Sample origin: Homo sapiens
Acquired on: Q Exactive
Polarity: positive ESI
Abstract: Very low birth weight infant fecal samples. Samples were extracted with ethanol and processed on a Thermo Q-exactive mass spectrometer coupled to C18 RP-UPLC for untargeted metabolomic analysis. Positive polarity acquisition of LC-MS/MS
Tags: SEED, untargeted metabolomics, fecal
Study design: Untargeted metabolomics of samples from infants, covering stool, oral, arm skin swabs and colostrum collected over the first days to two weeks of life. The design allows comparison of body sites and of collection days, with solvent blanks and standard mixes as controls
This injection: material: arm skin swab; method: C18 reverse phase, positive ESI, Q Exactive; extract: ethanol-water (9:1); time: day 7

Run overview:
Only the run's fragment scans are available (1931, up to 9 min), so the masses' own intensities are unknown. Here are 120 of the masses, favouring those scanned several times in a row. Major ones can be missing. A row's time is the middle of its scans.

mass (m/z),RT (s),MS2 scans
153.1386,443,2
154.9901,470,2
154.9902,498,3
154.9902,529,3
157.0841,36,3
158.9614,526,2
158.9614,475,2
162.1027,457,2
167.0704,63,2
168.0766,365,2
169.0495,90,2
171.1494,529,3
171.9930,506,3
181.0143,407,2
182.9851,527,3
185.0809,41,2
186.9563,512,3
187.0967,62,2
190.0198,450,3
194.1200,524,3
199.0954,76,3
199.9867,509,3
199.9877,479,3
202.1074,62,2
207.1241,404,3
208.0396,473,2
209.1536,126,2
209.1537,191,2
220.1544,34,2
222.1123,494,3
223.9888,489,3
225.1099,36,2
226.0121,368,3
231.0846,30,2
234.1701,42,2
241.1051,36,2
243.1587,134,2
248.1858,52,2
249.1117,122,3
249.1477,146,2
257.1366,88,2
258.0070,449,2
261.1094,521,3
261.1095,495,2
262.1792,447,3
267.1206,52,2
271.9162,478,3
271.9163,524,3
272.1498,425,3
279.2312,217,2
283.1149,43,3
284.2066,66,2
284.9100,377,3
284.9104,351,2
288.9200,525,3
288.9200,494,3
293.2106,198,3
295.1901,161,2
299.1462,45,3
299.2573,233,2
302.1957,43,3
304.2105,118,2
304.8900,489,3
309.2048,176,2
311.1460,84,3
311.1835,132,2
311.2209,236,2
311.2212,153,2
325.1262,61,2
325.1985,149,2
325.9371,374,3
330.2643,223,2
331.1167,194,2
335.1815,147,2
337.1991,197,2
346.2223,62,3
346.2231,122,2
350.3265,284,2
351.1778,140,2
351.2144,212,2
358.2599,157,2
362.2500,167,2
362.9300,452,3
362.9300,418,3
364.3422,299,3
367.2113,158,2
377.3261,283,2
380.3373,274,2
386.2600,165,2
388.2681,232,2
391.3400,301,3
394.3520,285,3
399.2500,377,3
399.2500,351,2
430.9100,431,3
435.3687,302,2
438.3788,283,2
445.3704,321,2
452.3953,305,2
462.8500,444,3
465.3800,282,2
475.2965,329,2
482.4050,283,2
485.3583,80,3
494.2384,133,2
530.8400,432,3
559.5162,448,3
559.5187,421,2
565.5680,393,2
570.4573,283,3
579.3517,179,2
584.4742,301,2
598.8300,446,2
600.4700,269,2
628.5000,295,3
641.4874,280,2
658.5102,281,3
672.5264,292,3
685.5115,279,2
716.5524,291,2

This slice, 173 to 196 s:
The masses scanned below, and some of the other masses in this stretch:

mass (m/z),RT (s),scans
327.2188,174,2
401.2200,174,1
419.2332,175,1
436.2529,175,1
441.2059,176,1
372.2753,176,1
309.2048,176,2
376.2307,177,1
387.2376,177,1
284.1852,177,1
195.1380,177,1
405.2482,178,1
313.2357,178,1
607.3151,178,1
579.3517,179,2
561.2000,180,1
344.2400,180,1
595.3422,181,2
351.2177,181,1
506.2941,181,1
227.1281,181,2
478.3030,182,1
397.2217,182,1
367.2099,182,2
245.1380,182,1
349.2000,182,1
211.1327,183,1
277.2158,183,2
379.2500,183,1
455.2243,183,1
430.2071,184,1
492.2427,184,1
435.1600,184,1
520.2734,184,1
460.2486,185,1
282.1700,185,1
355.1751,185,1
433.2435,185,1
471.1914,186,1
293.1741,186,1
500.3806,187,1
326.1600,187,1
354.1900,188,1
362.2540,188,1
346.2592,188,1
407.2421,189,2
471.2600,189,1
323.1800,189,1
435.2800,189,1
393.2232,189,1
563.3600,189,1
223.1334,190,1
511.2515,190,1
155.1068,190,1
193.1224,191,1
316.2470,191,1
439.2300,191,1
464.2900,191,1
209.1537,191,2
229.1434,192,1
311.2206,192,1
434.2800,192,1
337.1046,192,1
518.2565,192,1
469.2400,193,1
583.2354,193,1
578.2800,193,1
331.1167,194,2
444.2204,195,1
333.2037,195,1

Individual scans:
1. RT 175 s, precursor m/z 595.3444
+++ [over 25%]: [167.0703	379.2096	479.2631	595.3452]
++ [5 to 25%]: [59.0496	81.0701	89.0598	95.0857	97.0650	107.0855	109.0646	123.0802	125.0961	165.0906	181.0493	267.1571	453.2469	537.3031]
Ion formula probably C30H52NaO10+. A better scan would help confirm this. (p = 0.73).
Fragment ions:
  m/z 59.0496 C3H7O+
  m/z 81.0701 C6H9+
  m/z 89.0598 C4H9O2+
  m/z 95.0857 C7H11+
  m/z 97.0650 C6H9O+
  m/z 107.0855 C8H11+
  m/z 109.0646 C7H9O+
  m/z 123.0802 C8H11O+
  m/z 125.0961 C8H13O+
  m/z 165.0906 C10H13O2+
  m/z 167.0703 C9H11O3+
  m/z 181.0493 C9H9O4+
  m/z 267.1571 C13H24NaO4+
  m/z 479.2631 C24H40NaO8+
  m/z 595.3452 C30H52NaO10+ precursor

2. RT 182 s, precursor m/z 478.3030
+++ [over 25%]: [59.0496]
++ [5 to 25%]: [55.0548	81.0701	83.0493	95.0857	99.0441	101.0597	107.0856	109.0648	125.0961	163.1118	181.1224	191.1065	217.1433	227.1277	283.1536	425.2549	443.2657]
Ion C23H44NO9+, likely [M+NH4]+ of C23H40O9; structure open. (p = 0.87).
Fragment ions:
  m/z 55.0548 C4H7+
  m/z 59.0496 C3H7O+
  m/z 81.0701 C6H9+
  m/z 83.0493 C5H7O+
  m/z 95.0857 C7H11+
  m/z 99.0441 C5H7O2+
  m/z 101.0597 C5H9O2+
  m/z 107.0856 C8H11+
  m/z 109.0648 C7H9O+
  m/z 125.0961 C8H13O+
  m/z 163.1118 C11H15O+
  m/z 181.1224 C11H17O2+
  m/z 191.1065 C12H15O2+
  m/z 217.1433 C11H21O4+
  m/z 227.1277 C12H19O4+
  m/z 425.2549 C23H37O7+
  m/z 443.2657 C23H39O8+

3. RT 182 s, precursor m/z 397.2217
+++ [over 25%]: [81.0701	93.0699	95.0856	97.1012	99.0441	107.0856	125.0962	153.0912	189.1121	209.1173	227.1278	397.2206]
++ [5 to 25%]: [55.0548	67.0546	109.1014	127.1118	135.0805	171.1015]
Ranked ion formulas (unconfirmed): C21H33O7+, score 0.70. Assuming C21H33O7+: fragments: 227.1278 C12H19O4+, 209.1173 C12H17O3+, 189.1121 C9H17O4+, 171.1015 C9H15O3+, 153.0912 C9H13O2+, 135.0805 C9H11O+, 127.1118 C8H15O+, 125.0962 C8H13O+, 109.1014 C8H13+, 107.0856 C8H11+, 99.0441 C5H7O2+, 97.1012 C7H13+, 95.0856 C7H11+, 93.0699 C7H9+, 81.0701 C6H9+, 67.0546 C5H7+, 55.0548 C4H7+. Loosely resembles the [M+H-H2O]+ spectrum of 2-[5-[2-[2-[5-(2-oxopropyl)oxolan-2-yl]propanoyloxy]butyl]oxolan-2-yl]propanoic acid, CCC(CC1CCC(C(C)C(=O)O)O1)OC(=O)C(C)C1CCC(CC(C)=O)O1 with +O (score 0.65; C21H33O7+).

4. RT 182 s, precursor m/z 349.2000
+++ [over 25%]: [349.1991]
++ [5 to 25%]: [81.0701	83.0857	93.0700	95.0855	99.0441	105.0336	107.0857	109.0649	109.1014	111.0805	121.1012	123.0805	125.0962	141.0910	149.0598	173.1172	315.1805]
Ion formula probably C18H30NaO5+. (p = 0.63).
Fragment ions:
  m/z 81.0701 C6H9+
  m/z 83.0857 C6H11+
  m/z 93.0700 C7H9+
  m/z 95.0855 C7H11+
  m/z 99.0441 C5H7O2+
  m/z 105.0336 C7H5O+
  m/z 107.0857 C8H11+
  m/z 109.0649 C7H9O+
  m/z 109.1014 C8H13+
  m/z 111.0805 C7H11O+
  m/z 121.1012 C9H13+
  m/z 123.0805 C8H11O+
  m/z 125.0962 C8H13O+
  m/z 141.0910 C8H13O2+
  m/z 149.0598 C9H9O2+
  m/z 173.1172 C9H17O3+
  m/z 349.1991 C18H30NaO5+ precursor

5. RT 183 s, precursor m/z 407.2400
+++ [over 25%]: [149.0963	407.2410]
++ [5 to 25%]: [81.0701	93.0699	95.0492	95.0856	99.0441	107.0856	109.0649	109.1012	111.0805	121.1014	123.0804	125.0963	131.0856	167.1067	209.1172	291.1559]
A weak lead: MG 18:3;O2, C21H36O6, [M+Na]+. Another ion of the same compound would help confirm this. (p = 0.56).
Fragment ions:
  m/z 81.0701 C6H9+
  m/z 93.0699 C7H9+
  m/z 95.0492 C6H7O+
  m/z 95.0856 C7H11+
  m/z 99.0441 C5H7O2+
  m/z 107.0856 C8H11+
  m/z 109.0649 C7H9O+
  m/z 109.1012 C8H13+
  m/z 111.0805 C7H11O+
  m/z 121.1014 C9H13+
  m/z 123.0804 C8H11O+
  m/z 125.0963 C8H13O+
  m/z 131.0856 C10H11+
  m/z 149.0963 C10H13O+
  m/z 167.1067 C10H15O2+
  m/z 209.1172 C12H17O3+
  m/z 291.1559 C15H24NaO4+
  m/z 407.2410 C21H36NaO6+ precursor

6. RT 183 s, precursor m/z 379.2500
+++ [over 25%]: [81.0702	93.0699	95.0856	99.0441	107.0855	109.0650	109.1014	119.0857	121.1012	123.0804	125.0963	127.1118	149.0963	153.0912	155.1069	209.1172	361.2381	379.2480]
Ion C22H35O5+, likely [M+H]+ of C22H34O5; structure open. (p = 0.81).
Fragment ions:
  m/z 81.0702 C6H9+
  m/z 93.0699 C7H9+
  m/z 95.0856 C7H11+
  m/z 99.0441 C5H7O2+
  m/z 107.0855 C8H11+
  m/z 109.0650 C7H9O+
  m/z 109.1014 C8H13+
  m/z 119.0857 C9H11+
  m/z 121.1012 C9H13+
  m/z 123.0804 C8H11O+
  m/z 125.0963 C8H13O+
  m/z 127.1118 C8H15O+
  m/z 149.0963 C10H13O+
  m/z 153.0912 C9H13O2+
  m/z 155.1069 C9H15O2+
  m/z 209.1172 C12H17O3+
  m/z 361.2381 C22H33O4+
  m/z 379.2480 C22H35O5+ precursor

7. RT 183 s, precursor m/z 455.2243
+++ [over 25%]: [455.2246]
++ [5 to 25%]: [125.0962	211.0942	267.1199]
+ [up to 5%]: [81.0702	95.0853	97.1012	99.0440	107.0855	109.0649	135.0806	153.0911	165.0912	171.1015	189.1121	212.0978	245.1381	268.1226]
Ion formula probably C21H36NaO9+.
Fragment ions:
  m/z 81.0702 C6H9+
  m/z 95.0853 C7H11+
  m/z 97.1012 C7H13+
  m/z 99.0440 C5H7O2+
  m/z 107.0855 C8H11+
  m/z 109.0649 C7H9O+
  m/z 125.0962 C8H13O+
  m/z 135.0806 C9H11O+
  m/z 153.0911 C9H13O2+
  m/z 165.0912 C10H13O2+
  m/z 171.1015 C9H15O3+
  m/z 189.1121 C9H17O4+
  m/z 211.0942 C9H16NaO4+
  m/z 245.1381 C12H21O5+
  m/z 267.1199 C12H20NaO5+
  m/z 455.2246 C21H36NaO9+ precursor

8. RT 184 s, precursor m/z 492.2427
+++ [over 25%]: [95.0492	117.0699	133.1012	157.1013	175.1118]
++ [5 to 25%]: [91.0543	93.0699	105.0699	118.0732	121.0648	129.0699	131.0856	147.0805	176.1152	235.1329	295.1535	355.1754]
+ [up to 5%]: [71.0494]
Ion C22H38NO11+, likely [M+NH4]+ of C22H34O11; structure open. (p = 0.88).
Fragment ions:
  m/z 71.0494 C4H7O+
  m/z 91.0543 C7H7+
  m/z 93.0699 C7H9+
  m/z 95.0492 C6H7O+
  m/z 105.0699 C8H9+
  m/z 117.0699 C9H9+
  m/z 121.0648 C8H9O+
  m/z 129.0699 C10H9+
  m/z 131.0856 C10H11+
  m/z 133.1012 C10H13+
  m/z 147.0805 C10H11O+
  m/z 157.1013 C12H13+
  m/z 175.1118 C12H15O+
  m/z 235.1329 C14H19O3+
  m/z 295.1535 C16H23O5+
  m/z 355.1754 C18H27O7+

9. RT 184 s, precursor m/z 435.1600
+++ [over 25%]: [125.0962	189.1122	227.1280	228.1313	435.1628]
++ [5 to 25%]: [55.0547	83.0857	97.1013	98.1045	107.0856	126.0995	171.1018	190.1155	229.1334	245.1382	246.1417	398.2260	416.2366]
Low-mass fragments fit 107.0856 C8H11+, 97.1013 C7H13+, 83.0857 C6H11+, 55.0547 C4H7+.

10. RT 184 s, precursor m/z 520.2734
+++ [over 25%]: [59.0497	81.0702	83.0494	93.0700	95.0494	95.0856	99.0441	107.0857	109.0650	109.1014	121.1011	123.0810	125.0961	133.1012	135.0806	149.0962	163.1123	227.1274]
Ion formula probably C24H42NO11+. This spectrum alone may not be enough to confirm it. (p = 0.55).
Fragment ions:
  m/z 59.0497 C3H7O+
  m/z 81.0702 C6H9+
  m/z 83.0494 C5H7O+
  m/z 93.0700 C7H9+
  m/z 95.0494 C6H7O+
  m/z 95.0856 C7H11+
  m/z 99.0441 C5H7O2+
  m/z 107.0857 C8H11+
  m/z 109.0650 C7H9O+
  m/z 109.1014 C8H13+
  m/z 121.1011 C9H13+
  m/z 123.0810 C8H11O+
  m/z 125.0961 C8H13O+
  m/z 133.1012 C10H13+
  m/z 135.0806 C9H11O+
  m/z 149.0962 C10H13O+
  m/z 163.1123 C11H15O+
  m/z 227.1274 C12H19O4+

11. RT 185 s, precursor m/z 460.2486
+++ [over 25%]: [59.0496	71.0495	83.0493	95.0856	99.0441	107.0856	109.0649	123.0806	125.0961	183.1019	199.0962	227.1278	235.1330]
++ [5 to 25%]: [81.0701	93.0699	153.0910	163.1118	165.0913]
Low-mass fragments fit 107.0856 C8H11+, 95.0856 C7H11+, 93.0699 C7H9+, 81.0701 C6H9+, 71.0495 C4H7O+, 59.0496 C3H7O+. Ranked ion formulas (unconfirmed): C29H34NO4+, score 0.45.

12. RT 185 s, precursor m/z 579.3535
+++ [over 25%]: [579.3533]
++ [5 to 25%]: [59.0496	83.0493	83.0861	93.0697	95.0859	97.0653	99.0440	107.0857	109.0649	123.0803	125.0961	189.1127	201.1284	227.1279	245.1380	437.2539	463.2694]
Low-mass fragments fit 107.0857 C8H11+, 97.0653 C6H9O+, 95.0859 C7H11+, 93.0697 C7H9+, 83.0861 C6H11+, 59.0496 C3H7O+. Ranked ion formulas (unconfirmed): C32H51O9+, score 0.41.

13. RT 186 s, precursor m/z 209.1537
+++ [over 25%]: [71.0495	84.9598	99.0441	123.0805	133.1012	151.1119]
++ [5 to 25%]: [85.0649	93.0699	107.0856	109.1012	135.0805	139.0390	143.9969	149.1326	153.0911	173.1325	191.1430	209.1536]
Ion C13H21O2+, likely [M+H]+ of C13H20O2; structure open. (p = 0.79).
Structure candidates for C13H20O2 [M+H]+, most likely first:
  CC(=O)C=CC12OC1(C)CCCC2(C)C (11%)
  3,5,5-trimethyl-4-(3-oxobutyl)cyclohex-2-en-1-one, CC(=O)CCC1C(C)=CC(=O)CC1(C)C (9%)
  other (80%)
Fragment ions:
  m/z 71.0495 C4H7O+
  m/z 85.0649 C5H9O+
  m/z 93.0699 C7H9+
  m/z 99.0441 C5H7O2+
  m/z 107.0856 C8H11+
  m/z 109.1012 C8H13+
  m/z 123.0805 C8H11O+
  m/z 133.1012 C10H13+
  m/z 135.0805 C9H11O+
  m/z 149.1326 C11H17+
  m/z 151.1119 C10H15O+
  m/z 153.0911 C9H13O2+
  m/z 173.1325 C13H17+
  m/z 191.1430 C13H19O+
  m/z 209.1536 C13H21O2+ precursor

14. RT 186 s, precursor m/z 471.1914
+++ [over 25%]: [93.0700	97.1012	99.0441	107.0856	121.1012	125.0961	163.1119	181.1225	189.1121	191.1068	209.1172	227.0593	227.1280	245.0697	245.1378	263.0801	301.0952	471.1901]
Low-mass fragments fit 121.1012 C9H13+, 107.0856 C8H11+, 97.1012 C7H13+, 93.0700 C7H9+. Ranked ion formulas (unconfirmed): C28H27N2O5+, score 0.10.

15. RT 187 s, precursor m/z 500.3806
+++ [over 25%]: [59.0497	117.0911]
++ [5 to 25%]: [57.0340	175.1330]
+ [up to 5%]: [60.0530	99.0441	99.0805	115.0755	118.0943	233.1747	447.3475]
[M+NH4]+ of C24H50O9, probably PPG (8), CC(O)COC(C)COC(C)COC(C)COC(C)COC(C)COC(C)COC(C)CO. (p = 0.72). Class: Organooxygen compounds.
Structure candidates for C24H50O9 [M+NH4]+, most likely first:
  PPG (8), CC(O)COC(C)COC(C)COC(C)COC(C)COC(C)COC(C)COC(C)CO (72%)
  CC(O)COC(C)COC(C)COC(C)COCC(C)OCC(C)OCC(C)OCC(C)O (6%)
  other (22%)
Fragment ions:
  m/z 57.0340 C3H5O+
  m/z 59.0497 C3H7O+
  m/z 117.0911 C6H13O2+
  m/z 175.1330 C9H19O3+
  m/z 233.1747 C12H25O4+

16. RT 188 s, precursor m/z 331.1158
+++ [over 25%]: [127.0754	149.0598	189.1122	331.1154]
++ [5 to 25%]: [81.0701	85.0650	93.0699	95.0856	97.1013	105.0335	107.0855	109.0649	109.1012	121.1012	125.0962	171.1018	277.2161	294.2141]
Ion formula probably C18H19O6+. A better scan would help confirm this. (p = 0.51).
Fragment ions:
  m/z 81.0701 C6H9+
  m/z 85.0650 C5H9O+
  m/z 93.0699 C7H9+
  m/z 95.0856 C7H11+
  m/z 97.1013 C7H13+
  m/z 105.0335 C7H5O+
  m/z 107.0855 C8H11+
  m/z 109.0649 C7H9O+
  m/z 109.1012 C8H13+
  m/z 121.1012 C9H13+
  m/z 125.0962 C8H13O+
  m/z 127.0754 C7H11O2+
  m/z 149.0598 C9H9O2+
  m/z 331.1154 C18H19O6+ precursor

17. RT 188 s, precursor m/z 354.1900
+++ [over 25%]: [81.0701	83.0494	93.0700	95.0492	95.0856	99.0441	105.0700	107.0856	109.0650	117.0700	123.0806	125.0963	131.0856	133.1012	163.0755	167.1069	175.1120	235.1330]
The ion is C18H28NO6+. A better scan would help confirm this. (p = 0.92).
Fragment ions:
  m/z 81.0701 C6H9+
  m/z 83.0494 C5H7O+
  m/z 93.0700 C7H9+
  m/z 95.0492 C6H7O+
  m/z 95.0856 C7H11+
  m/z 99.0441 C5H7O2+
  m/z 105.0700 C8H9+
  m/z 107.0856 C8H11+
  m/z 109.0650 C7H9O+
  m/z 117.0700 C9H9+
  m/z 123.0806 C8H11O+
  m/z 125.0963 C8H13O+
  m/z 131.0856 C10H11+
  m/z 133.1012 C10H13+
  m/z 163.0755 C10H11O2+
  m/z 167.1069 C10H15O2+
  m/z 175.1120 C12H15O+
  m/z 235.1330 C14H19O3+

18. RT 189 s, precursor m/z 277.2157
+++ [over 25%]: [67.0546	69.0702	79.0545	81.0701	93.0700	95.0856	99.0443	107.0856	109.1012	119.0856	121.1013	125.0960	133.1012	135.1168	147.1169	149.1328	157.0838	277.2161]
The ion is C18H29O2+. (p = 1.00). Class: Fatty Acyls.
Fragment ions:
  m/z 67.0546 C5H7+
  m/z 69.0702 C5H9+
  m/z 79.0545 C6H7+
  m/z 81.0701 C6H9+
  m/z 93.0700 C7H9+
  m/z 95.0856 C7H11+
  m/z 99.0443 C5H7O2+
  m/z 107.0856 C8H11+
  m/z 109.1012 C8H13+
  m/z 119.0856 C9H11+
  m/z 121.1013 C9H13+
  m/z 125.0960 C8H13O+
  m/z 133.1012 C10H13+
  m/z 135.1168 C10H15+
  m/z 147.1169 C11H15+
  m/z 149.1328 C11H17+
  m/z 277.2161 C18H29O2+ precursor

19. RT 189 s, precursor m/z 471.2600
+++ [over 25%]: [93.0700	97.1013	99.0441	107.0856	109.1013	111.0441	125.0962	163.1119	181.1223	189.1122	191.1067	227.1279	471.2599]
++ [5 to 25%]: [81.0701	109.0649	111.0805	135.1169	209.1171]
Ion formula probably C24H39O9+. (p = 0.88).
Fragment ions:
  m/z 81.0701 C6H9+
  m/z 93.0700 C7H9+
  m/z 97.1013 C7H13+
  m/z 99.0441 C5H7O2+
  m/z 107.0856 C8H11+
  m/z 109.0649 C7H9O+
  m/z 109.1013 C8H13+
  m/z 111.0441 C6H7O2+
  m/z 111.0805 C7H11O+
  m/z 125.0962 C8H13O+
  m/z 135.1169 C10H15+
  m/z 163.1119 C11H15O+
  m/z 181.1223 C11H17O2+
  m/z 189.1122 C9H17O4+
  m/z 191.1067 C12H15O2+
  m/z 209.1171 C12H17O3+
  m/z 227.1279 C12H19O4+
  m/z 471.2599 C24H39O9+ precursor

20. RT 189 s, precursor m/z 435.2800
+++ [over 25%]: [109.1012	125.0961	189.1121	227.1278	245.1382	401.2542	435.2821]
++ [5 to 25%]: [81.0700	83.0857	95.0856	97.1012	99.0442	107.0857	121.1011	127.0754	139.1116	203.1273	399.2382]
Low-mass fragments fit 121.1011 C9H13+, 109.1012 C8H13+, 107.0857 C8H11+, 97.1012 C7H13+, 95.0856 C7H11+, 83.0857 C6H11+, 81.0700 C6H9+.

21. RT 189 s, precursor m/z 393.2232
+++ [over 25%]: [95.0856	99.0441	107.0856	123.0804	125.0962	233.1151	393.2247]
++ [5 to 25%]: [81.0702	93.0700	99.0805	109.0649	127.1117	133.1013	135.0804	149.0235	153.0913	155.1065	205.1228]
Ion formula probably C20H34NaO6+. A better scan would help confirm this. (p = 0.73).
Fragment ions:
  m/z 81.0702 C6H9+
  m/z 93.0700 C7H9+
  m/z 95.0856 C7H11+
  m/z 99.0441 C5H7O2+
  m/z 99.0805 C6H11O+
  m/z 107.0856 C8H11+
  m/z 109.0649 C7H9O+
  m/z 123.0804 C8H11O+
  m/z 125.0962 C8H13O+
  m/z 127.1117 C8H15O+
  m/z 133.1013 C10H13+
  m/z 135.0804 C9H11O+
  m/z 149.0235 C8H5O3+
  m/z 153.0913 C9H13O2+
  m/z 155.1065 C9H15O2+
  m/z 205.1228 C13H17O2+
  m/z 233.1151 C12H18NaO3+
  m/z 393.2247 C20H34NaO6+ precursor

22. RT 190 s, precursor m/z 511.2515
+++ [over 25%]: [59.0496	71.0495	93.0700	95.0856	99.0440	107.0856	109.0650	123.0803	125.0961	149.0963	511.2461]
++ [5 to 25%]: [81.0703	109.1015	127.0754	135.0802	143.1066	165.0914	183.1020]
Low-mass fragments fit 109.1015 C8H13+, 109.0650 C7H9O+, 107.0856 C8H11+, 95.0856 C7H11+, 93.0700 C7H9+, 81.0703 C6H9+, 71.0495 C4H7O+, 59.0496 C3H7O+. Ranked ion formulas (unconfirmed): C26H39O10+, score 0.21.

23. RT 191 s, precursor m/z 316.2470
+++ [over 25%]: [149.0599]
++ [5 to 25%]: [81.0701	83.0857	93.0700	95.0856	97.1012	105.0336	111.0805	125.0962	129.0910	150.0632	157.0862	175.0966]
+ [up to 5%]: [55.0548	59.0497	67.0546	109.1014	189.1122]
Ion formula probably C17H34NO4+. A better scan would help confirm this. (p = 0.77).
Fragment ions:
  m/z 59.0497 C3H7O+
  m/z 81.0701 C6H9+
  m/z 83.0857 C6H11+
  m/z 93.0700 C7H9+
  m/z 95.0856 C7H11+
  m/z 97.1012 C7H13+
  m/z 105.0336 C7H5O+
  m/z 109.1014 C8H13+
  m/z 111.0805 C7H11O+
  m/z 125.0962 C8H13O+
  m/z 129.0910 C7H13O2+
  m/z 149.0599 C9H9O2+
  m/z 157.0862 C8H13O3+
  m/z 175.0966 C8H15O4+
  m/z 189.1122 C9H17O4+

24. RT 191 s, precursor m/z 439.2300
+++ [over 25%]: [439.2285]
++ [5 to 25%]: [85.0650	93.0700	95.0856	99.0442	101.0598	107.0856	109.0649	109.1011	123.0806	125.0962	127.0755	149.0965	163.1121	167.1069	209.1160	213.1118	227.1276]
Ion C21H36NaO8+, likely [M+Na]+ of C21H36O8; structure open. A better scan would help confirm this. (p = 0.83).
Fragment ions:
  m/z 85.0650 C5H9O+
  m/z 93.0700 C7H9+
  m/z 95.0856 C7H11+
  m/z 99.0442 C5H7O2+
  m/z 101.0598 C5H9O2+
  m/z 107.0856 C8H11+
  m/z 109.0649 C7H9O+
  m/z 109.1011 C8H13+
  m/z 123.0806 C8H11O+
  m/z 125.0962 C8H13O+
  m/z 127.0755 C7H11O2+
  m/z 149.0965 C10H13O+
  m/z 163.1121 C11H15O+
  m/z 167.1069 C10H15O2+
  m/z 209.1160 C10H18NaO3+
  m/z 213.1118 C11H17O4+
  m/z 227.1276 C12H19O4+
  m/z 439.2285 C21H36NaO8+ precursor

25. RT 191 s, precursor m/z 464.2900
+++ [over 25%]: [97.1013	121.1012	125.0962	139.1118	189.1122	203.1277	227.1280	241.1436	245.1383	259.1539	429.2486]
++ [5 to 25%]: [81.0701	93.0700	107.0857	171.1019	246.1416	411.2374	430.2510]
Low-mass fragments fit 121.1012 C9H13+, 107.0857 C8H11+, 97.1013 C7H13+, 93.0700 C7H9+, 81.0701 C6H9+.

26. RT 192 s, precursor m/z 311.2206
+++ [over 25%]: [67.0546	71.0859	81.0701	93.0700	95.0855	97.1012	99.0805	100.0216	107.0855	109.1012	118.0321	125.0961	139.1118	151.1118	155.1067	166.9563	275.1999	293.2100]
Ion formula probably C18H31O4+. (p = 0.59).
Fragment ions:
  m/z 67.0546 C5H7+
  m/z 71.0859 C5H11+
  m/z 81.0701 C6H9+
  m/z 93.0700 C7H9+
  m/z 95.0855 C7H11+
  m/z 97.1012 C7H13+
  m/z 99.0805 C6H11O+
  m/z 107.0855 C8H11+
  m/z 109.1012 C8H13+
  m/z 125.0961 C8H13O+
  m/z 139.1118 C9H15O+
  m/z 151.1118 C10H15O+
  m/z 155.1067 C9H15O2+
  m/z 275.1999 C18H27O2+
  m/z 293.2100 C18H29O3+

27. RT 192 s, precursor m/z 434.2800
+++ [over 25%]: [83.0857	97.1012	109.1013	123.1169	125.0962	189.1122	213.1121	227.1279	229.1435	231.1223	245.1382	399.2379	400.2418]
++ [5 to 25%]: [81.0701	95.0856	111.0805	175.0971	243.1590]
Low-mass fragments fit 123.1169 C9H15+, 109.1013 C8H13+, 97.1012 C7H13+, 95.0856 C7H11+, 83.0857 C6H11+, 81.0701 C6H9+.

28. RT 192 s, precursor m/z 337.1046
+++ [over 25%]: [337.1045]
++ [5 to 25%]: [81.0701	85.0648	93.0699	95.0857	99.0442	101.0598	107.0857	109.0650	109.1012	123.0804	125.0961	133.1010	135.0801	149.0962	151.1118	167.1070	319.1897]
Ion formula probably C18H18NaO5+. (p = 0.68).
Fragment ions:
  m/z 81.0701 C6H9+
  m/z 85.0648 C5H9O+
  m/z 93.0699 C7H9+
  m/z 95.0857 C7H11+
  m/z 99.0442 C5H7O2+
  m/z 101.0598 C5H9O2+
  m/z 107.0857 C8H11+
  m/z 109.0650 C7H9O+
  m/z 109.1012 C8H13+
  m/z 123.0804 C8H11O+
  m/z 125.0961 C8H13O+
  m/z 133.1010 C10H13+
  m/z 135.0801 C9H11O+
  m/z 149.0962 C10H13O+
  m/z 151.1118 C10H15O+
  m/z 167.1070 C10H15O2+
  m/z 337.1045 C18H18NaO5+ precursor

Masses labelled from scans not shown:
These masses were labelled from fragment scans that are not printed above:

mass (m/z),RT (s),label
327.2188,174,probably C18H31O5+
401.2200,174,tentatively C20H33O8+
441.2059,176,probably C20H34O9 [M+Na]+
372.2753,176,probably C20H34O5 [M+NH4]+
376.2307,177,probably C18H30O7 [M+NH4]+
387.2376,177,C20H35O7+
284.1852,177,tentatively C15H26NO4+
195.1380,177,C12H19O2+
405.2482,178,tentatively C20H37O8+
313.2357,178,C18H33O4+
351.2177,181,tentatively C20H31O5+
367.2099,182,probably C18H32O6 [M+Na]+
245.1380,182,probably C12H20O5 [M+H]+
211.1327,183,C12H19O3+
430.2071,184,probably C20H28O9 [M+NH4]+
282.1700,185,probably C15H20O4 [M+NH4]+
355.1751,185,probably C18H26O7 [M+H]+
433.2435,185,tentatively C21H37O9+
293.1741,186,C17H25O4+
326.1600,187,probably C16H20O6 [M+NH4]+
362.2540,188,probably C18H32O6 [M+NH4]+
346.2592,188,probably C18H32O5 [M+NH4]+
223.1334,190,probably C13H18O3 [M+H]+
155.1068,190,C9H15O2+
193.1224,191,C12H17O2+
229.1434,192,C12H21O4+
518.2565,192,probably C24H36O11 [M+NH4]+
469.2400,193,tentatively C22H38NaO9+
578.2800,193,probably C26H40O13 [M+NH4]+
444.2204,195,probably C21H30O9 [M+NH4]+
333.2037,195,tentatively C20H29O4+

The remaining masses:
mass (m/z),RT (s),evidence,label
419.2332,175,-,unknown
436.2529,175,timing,probably [M+NH4]+ of the molecule that gives 441.2059 (C20H34O9)
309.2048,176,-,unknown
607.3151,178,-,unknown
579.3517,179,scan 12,unknown
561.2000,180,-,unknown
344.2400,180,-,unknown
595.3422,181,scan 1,tentatively C30H52NaO10+
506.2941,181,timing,probably [2M+NH4]+ of the molecule that gives 245.1380 (C12H20O5)
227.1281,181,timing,probably [M+H-H2O]+ of the molecule that gives 245.1380 (C12H20O5)
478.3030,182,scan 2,probably C23H40O9 [M+NH4]+
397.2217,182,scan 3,unknown
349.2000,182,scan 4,tentatively C18H30NaO5+
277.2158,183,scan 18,C18H29O2+
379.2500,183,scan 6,probably C22H34O5 [M+H]+
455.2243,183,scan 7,tentatively C21H36NaO9+
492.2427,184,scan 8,probably C22H34O11 [M+NH4]+
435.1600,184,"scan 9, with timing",probably [M+Na]+ of the molecule that gives 430.2071 (C20H28O9)
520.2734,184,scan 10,tentatively C24H42NO11+
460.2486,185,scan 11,unknown
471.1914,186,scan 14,unknown
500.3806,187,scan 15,"likely PPG (8), C24H50O9 [M+NH4]+, usually a lab contaminant"
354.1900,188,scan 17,probably C18H28NO6+
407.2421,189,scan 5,"tentatively MG 18:3;O2, C21H36O6 [M+Na]+"
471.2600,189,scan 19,tentatively C24H39O9+
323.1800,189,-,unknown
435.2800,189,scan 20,unknown
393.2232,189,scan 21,tentatively C20H34NaO6+
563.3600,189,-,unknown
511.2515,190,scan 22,unknown
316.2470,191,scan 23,tentatively C17H34NO4+
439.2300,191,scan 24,probably C21H36O8 [M+Na]+
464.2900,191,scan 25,unknown
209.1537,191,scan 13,probably C13H20O2 [M+H]+
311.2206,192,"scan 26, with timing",probably [M+H-H2O]+ of the molecule that gives 346.2592 (C18H32O5)
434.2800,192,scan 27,unknown
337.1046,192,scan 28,tentatively C18H18NaO5+
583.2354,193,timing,probably [M+Na]+ of the molecule that gives 578.2800 (C26H40O13)
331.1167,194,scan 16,tentatively C18H19O6+

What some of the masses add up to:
- At 176 s, 2 masses probably come from one molecule, C20H34O9: 441.2059 [M+Na]+ and 436.2529 [M+NH4]+.
- At 182 s, 3 masses probably come from one molecule, C12H20O5: 245.1380 [M+H]+, 227.1281 [M+H-H2O]+ and 506.2941 [2M+NH4]+.
- At 184 s, 2 masses probably come from one molecule, C20H28O9: 430.2071 [M+NH4]+ and 435.1600 [M+Na]+.
- At 188 s, 2 masses probably come from one molecule, C18H32O5: 346.2592 [M+NH4]+ and 311.2206 [M+H-H2O]+.
- At 193 s, 2 masses probably come from one molecule, C26H40O13: 578.2800 [M+NH4]+ and 583.2354 [M+Na]+.